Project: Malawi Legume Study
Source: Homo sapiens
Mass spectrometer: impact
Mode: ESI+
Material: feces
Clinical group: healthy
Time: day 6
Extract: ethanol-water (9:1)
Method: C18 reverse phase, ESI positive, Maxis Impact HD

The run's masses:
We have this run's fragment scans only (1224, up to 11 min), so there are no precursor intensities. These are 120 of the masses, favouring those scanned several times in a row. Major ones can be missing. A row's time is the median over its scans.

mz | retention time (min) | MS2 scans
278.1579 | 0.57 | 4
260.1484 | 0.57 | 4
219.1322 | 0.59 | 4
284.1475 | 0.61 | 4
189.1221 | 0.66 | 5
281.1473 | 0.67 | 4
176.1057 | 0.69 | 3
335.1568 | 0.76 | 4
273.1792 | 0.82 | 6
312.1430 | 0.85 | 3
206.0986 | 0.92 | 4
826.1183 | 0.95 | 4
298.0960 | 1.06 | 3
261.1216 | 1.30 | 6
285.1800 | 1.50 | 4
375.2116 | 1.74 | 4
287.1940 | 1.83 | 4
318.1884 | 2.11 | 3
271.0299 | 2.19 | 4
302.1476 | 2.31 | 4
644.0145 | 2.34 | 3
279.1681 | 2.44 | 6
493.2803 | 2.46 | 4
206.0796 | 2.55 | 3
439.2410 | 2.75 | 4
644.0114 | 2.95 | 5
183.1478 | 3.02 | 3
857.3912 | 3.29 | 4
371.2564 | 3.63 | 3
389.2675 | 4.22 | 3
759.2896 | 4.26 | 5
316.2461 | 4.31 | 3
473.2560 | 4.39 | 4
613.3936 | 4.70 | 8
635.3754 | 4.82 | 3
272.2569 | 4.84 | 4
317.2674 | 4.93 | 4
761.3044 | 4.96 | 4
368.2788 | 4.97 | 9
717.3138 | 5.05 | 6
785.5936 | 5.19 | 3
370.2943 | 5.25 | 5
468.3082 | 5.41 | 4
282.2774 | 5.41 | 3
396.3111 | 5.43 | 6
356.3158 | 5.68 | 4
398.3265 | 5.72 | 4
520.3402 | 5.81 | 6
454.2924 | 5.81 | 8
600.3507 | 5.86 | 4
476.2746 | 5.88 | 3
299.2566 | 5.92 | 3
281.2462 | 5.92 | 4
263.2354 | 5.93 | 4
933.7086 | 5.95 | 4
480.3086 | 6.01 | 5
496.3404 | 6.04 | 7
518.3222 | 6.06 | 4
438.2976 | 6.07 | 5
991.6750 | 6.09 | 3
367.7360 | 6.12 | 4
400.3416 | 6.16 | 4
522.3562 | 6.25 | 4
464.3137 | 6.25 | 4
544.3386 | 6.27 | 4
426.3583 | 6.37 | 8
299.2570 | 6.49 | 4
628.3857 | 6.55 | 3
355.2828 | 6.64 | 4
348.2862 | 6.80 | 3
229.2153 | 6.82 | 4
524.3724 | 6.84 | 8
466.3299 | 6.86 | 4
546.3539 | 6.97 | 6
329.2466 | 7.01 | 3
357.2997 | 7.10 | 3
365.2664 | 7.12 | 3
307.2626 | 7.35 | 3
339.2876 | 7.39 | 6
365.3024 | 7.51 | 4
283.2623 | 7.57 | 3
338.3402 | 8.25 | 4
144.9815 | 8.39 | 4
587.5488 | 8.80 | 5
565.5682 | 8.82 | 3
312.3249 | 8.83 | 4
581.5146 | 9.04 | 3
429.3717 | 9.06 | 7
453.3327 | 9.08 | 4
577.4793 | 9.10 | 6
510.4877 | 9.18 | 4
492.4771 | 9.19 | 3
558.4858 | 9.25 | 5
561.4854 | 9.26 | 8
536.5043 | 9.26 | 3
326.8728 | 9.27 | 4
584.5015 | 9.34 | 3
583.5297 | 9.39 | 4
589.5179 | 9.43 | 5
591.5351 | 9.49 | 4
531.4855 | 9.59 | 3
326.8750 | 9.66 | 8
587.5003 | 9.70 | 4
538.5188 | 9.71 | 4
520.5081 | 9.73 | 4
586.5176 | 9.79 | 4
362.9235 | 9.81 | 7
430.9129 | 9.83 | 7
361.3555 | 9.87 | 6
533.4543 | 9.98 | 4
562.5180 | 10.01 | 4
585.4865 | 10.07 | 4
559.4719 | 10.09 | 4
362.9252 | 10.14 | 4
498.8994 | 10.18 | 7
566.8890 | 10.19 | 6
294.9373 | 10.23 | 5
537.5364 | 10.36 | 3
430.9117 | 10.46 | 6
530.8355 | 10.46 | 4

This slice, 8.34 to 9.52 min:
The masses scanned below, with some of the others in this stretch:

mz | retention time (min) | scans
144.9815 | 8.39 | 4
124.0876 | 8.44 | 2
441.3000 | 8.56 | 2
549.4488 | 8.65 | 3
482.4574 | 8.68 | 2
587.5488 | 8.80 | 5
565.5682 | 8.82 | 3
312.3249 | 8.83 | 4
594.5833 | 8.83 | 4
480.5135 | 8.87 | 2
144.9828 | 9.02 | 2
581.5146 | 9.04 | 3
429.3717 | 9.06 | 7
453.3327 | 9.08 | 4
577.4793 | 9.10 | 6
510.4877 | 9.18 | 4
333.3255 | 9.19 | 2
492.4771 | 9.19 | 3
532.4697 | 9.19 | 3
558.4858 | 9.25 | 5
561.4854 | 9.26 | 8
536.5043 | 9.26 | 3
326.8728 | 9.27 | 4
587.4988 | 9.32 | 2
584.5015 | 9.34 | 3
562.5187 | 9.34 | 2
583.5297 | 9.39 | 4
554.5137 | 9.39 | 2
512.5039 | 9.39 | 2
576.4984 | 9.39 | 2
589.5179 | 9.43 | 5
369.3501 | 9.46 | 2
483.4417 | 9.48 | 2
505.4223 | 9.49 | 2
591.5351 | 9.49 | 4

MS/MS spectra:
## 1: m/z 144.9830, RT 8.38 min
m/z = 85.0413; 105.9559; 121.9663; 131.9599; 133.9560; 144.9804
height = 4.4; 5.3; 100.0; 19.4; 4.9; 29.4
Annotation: Best ion formula, uncertain: C5H2N2NaS+. Some main peaks are unassigned, so the spectrum may be mixed.

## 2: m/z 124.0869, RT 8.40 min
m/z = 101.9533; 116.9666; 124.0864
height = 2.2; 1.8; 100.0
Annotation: Best ion formula, uncertain: C6H10N3+. A better scan would help confirm this.

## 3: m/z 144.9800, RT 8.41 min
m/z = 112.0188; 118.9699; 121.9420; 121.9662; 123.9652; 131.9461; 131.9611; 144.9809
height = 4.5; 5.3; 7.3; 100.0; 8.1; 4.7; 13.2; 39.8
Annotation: Composition C2H7ClO3P+; not identified further. A better scan would help confirm this. Some main peaks are unassigned, so the spectrum may be mixed.

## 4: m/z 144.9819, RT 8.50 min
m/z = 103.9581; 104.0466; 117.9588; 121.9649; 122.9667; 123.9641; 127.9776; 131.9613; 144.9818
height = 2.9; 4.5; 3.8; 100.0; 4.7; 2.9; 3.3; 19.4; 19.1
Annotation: Best ion formula, uncertain: C5H2N2NaS+. A better scan would help confirm this. Some main peaks are unassigned, so the spectrum may be mixed.

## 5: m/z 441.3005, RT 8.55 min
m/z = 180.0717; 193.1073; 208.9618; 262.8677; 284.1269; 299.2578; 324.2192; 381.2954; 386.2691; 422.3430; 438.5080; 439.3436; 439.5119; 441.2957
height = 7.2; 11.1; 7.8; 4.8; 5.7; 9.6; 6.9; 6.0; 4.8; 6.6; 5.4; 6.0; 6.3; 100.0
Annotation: Best ion formula, uncertain: C26H42NaO4+. Another ion of the same compound would help confirm this.

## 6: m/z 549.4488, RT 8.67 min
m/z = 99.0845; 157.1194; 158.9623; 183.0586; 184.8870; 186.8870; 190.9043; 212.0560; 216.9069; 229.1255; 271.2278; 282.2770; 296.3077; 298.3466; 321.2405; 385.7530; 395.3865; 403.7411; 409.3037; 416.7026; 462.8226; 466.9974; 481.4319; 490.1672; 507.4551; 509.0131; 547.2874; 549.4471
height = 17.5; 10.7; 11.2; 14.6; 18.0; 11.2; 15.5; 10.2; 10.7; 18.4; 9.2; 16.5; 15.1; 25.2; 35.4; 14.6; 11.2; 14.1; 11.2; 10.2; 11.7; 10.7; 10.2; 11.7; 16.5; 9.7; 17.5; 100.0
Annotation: Best ion formula, uncertain: C32H62NaO5+. Another ion of the same compound would help confirm this. Some main peaks are unassigned, so the spectrum may be mixed.

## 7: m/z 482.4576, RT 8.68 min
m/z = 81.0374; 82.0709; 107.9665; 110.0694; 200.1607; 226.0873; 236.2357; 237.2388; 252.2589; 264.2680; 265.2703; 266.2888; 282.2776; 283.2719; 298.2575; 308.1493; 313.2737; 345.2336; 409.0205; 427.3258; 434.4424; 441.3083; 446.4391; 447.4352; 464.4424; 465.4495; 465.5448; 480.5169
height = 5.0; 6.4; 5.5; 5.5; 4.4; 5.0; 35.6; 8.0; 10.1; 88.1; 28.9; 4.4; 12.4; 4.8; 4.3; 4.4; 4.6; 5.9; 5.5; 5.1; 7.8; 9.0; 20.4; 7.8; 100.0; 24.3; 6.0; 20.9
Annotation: A weak lead: Cer 30:1;O2, C30H59NO3, [M+H]+.
Assigned peaks:
464.4424: C30H58NO2+ (loss of H2O)
446.4391: C30H56NO+ (loss of 2 H2O)
313.2737: C19H37O3+
282.2776: C18H36NO+
264.2680: C18H34N+
236.2357: C16H30N+

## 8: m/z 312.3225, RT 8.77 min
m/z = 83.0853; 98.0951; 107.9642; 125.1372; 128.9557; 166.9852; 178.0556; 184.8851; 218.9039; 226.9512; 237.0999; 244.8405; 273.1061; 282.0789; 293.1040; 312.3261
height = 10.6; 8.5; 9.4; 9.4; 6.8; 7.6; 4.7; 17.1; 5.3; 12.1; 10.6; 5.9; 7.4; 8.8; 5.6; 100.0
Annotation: Best ion formula, uncertain: C20H42NO+. A better scan would help confirm this.

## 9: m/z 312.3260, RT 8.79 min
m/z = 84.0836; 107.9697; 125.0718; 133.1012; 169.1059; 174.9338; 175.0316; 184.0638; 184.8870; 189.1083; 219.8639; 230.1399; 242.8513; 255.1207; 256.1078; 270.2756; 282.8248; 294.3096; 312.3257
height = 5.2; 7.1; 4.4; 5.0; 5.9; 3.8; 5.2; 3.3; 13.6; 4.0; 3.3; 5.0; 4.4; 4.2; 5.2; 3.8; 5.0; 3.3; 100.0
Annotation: Best ion formula, uncertain: C20H42NO+. A better scan would help confirm this.

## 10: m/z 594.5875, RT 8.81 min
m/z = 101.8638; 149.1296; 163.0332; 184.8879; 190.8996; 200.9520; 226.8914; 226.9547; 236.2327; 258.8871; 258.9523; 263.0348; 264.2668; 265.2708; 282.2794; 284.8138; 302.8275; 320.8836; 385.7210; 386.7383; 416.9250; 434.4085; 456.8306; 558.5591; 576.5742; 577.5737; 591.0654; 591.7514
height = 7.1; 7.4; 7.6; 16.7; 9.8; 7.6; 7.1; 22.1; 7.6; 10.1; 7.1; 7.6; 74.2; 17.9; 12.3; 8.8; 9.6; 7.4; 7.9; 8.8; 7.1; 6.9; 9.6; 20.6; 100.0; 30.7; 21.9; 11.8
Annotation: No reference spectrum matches. No formula scored well. Neutral losses: H2O to 576.5742.

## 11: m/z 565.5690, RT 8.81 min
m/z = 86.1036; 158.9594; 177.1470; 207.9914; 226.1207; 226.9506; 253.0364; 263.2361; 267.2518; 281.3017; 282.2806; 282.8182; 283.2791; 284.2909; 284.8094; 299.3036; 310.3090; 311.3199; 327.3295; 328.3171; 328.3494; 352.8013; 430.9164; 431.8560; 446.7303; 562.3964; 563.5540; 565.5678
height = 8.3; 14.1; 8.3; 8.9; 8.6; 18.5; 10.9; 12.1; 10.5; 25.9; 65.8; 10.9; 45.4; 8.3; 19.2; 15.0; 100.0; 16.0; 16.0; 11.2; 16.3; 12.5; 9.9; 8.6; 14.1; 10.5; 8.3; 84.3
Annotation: Best ion formula, uncertain: C36H73N2O2+. A better scan would help confirm this.

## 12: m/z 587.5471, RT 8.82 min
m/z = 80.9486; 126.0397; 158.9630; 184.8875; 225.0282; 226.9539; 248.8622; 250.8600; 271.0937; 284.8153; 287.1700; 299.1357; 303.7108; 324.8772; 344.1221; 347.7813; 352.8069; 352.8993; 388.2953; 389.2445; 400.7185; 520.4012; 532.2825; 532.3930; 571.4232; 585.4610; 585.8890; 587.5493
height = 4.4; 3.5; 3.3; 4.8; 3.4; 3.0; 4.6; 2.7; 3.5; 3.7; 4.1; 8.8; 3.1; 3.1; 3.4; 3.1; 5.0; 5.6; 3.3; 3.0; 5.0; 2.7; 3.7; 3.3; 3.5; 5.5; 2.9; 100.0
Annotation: Best ion formula, uncertain: C36H72N2NaO2+. Another ion of the same compound would help confirm this.

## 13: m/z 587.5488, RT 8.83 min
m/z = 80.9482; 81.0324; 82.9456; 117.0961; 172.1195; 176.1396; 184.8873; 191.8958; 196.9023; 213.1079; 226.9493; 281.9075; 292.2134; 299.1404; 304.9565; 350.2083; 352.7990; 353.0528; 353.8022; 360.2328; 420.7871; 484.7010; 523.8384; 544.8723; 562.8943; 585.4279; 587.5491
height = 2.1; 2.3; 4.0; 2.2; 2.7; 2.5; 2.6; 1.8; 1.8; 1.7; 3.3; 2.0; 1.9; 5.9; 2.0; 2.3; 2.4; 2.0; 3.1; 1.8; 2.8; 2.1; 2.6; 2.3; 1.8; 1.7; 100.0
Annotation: Best ion formula, uncertain: C36H72N2NaO2+. Another ion of the same compound would help confirm this.

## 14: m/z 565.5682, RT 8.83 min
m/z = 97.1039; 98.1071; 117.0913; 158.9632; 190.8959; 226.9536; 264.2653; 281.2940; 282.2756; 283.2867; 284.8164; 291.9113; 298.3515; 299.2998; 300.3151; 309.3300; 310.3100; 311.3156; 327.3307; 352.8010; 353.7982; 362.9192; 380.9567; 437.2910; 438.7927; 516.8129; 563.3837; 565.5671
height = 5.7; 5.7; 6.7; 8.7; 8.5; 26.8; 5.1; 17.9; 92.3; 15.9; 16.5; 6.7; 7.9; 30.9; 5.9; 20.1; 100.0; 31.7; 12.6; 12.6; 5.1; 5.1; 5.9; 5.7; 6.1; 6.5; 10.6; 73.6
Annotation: C36H73N2O2+; most likely C36H72N2O2 as [M+H]+. No structure assigned. A better scan would help confirm this.
Candidates for C36H72N2O2 [M+H]+, with the chance of each:
N-[2-(hexadecanoylamino)ethyl]octadecanamide, CCCCCCCCCCCCCCCCCC(=O)NCCNC(=O)CCCCCCCCCCCCCCC 17%
N-[4-(hexadecanoylamino)butyl]hexadecanamide, CCCCCCCCCCCCCCCC(=O)NCCCCNC(=O)CCCCCCCCCCCCCCC 14%
none of these 69%
Assigned peaks:
565.5671: precursor
310.3100: C20H40NO+
282.2756: C18H36NO+
281.2940: C18H37N2+
264.2653: C18H34N+
117.0913: C6H13O2+

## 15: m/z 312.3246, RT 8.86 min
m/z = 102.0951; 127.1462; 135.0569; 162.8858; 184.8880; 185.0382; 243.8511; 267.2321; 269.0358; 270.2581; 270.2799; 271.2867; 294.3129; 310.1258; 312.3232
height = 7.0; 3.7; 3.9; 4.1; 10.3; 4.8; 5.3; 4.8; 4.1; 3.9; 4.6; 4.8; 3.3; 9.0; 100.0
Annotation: Best ion formula, uncertain: C20H42NO+. A better scan would help confirm this.

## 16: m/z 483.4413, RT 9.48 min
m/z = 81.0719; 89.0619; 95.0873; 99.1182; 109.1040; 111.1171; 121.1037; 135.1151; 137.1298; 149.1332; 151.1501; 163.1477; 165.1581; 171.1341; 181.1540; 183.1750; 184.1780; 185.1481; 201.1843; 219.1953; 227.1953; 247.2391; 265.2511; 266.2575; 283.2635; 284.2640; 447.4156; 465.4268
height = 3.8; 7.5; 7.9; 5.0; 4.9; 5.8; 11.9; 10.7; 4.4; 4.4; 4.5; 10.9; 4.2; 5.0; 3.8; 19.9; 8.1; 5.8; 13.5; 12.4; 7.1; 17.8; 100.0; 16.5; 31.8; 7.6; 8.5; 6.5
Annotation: C30H59O4+; most likely C30H58O4 as [M+H]+. No structure assigned. Likely class: Fatty Acyls.
Candidates for C30H58O4 [M+H]+, with the chance of each:
10-dodecanoyloxyoctadecanoic acid, CCCCCCCCCCCC(=O)OC(CCCCCCCC)CCCCCCCCC(=O)O 16%
12-dodecanoyloxyoctadecanoic acid, CCCCCCCCCCCC(=O)OC(CCCCCC)CCCCCCCCCCC(=O)O 8%
11-dodecanoyloxyoctadecanoic acid, CCCCCCCCCCCC(=O)OC(CCCCCCC)CCCCCCCCCC(=O)O 4%
FAHFA 30:0, CCCCCCCCCCCC(=O)OC(CCCCCCCCC)CCCCCCCC(=O)O 4%
13-dodecanoyloxyoctadecanoic acid, CCCCCCCCCCCC(=O)OC(CCCCC)CCCCCCCCCCCC(=O)O 3%
none of these 65%
Assigned peaks:
465.4268: C30H57O3+ (loss of H2O)
447.4156: C30H55O2+ (loss of 2 H2O)
283.2635: C18H35O2+
265.2511: C18H33O+
247.2391: C18H31+
219.1953: C12H27O3+
201.1843: C12H25O2+
183.1750: C12H23O+
163.1477: C12H19+
149.1332: C11H17+
135.1151: C10H15+
111.1171: C8H15+
99.1182: C7H15+

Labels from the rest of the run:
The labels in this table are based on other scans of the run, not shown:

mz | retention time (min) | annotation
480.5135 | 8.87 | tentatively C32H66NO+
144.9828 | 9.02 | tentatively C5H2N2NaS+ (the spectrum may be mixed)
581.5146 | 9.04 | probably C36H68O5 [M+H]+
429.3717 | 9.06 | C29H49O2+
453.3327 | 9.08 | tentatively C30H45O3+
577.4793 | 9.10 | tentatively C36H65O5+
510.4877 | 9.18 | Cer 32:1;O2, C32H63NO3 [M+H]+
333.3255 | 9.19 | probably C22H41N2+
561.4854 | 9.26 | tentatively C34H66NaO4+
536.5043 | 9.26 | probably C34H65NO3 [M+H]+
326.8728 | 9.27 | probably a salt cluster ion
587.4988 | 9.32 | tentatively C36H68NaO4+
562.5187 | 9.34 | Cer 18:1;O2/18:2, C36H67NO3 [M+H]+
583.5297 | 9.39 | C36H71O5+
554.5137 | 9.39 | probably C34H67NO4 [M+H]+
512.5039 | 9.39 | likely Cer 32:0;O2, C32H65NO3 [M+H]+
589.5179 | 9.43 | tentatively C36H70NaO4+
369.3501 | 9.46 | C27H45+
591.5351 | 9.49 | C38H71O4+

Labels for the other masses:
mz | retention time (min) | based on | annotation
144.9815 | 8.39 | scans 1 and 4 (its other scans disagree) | tentatively C5H2N2NaS+ (the spectrum may be mixed)
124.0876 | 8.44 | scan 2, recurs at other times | tentatively C6H10N3+ (perhaps background, or a peak's tail)
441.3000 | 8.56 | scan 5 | tentatively C26H42NaO4+
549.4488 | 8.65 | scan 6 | tentatively C32H62NaO5+ (the spectrum may be mixed)
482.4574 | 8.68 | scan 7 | tentatively Cer 30:1;O2, C30H59NO3 [M+H]+
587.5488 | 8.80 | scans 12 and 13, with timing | probably [M+Na]+ of the molecule that gives 565.5682 (C36H72N2O2)
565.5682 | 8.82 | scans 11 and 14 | probably C36H72N2O2 [M+H]+
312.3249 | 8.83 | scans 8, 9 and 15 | tentatively C20H42NO+
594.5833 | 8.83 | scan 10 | unlabelled
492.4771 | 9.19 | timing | probably [M+H-H2O]+ of the molecule that gives 510.4877 (Cer 32:1;O2)
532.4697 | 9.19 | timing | probably [M+Na]+ of the molecule that gives 510.4877 (Cer 32:1;O2)
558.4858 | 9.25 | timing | probably [M+Na]+ of the molecule that gives 536.5043 (C34H65NO3)
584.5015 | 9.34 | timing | probably [M+Na]+ of the molecule that gives 562.5187 (Cer 18:1;O2/18:2)
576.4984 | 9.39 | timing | probably [M+Na]+ of the molecule that gives 554.5137 (C34H67NO4)
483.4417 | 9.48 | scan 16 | probably C30H58O4 [M+H]+
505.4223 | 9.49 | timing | probably [M+Na]+ of the molecule that gives 483.4417 (C30H58O4)

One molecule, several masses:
- At 8.82 min, 2 masses probably come from one molecule, C36H72N2O2: 565.5682 [M+H]+ and 587.5488 [M+Na]+.
- At 9.18 min, 3 masses probably come from one molecule, Cer 32:1;O2 (C32H63NO3): 510.4877 [M+H]+, 532.4697 [M+Na]+ and 492.4771 [M+H-H2O]+.
- At 9.26 min, 2 masses probably come from one molecule, C34H65NO3: 536.5043 [M+H]+ and 558.4858 [M+Na]+.
- At 9.34 min, 2 masses probably come from one molecule, Cer 18:1;O2/18:2 (C36H67NO3): 562.5187 [M+H]+ and 584.5015 [M+Na]+.
- At 9.39 min, 2 masses probably come from one molecule, C34H67NO4: 554.5137 [M+H]+ and 576.4984 [M+Na]+.
- At 9.48 min, 2 masses probably come from one molecule, C30H58O4: 483.4417 [M+H]+ and 505.4223 [M+Na]+.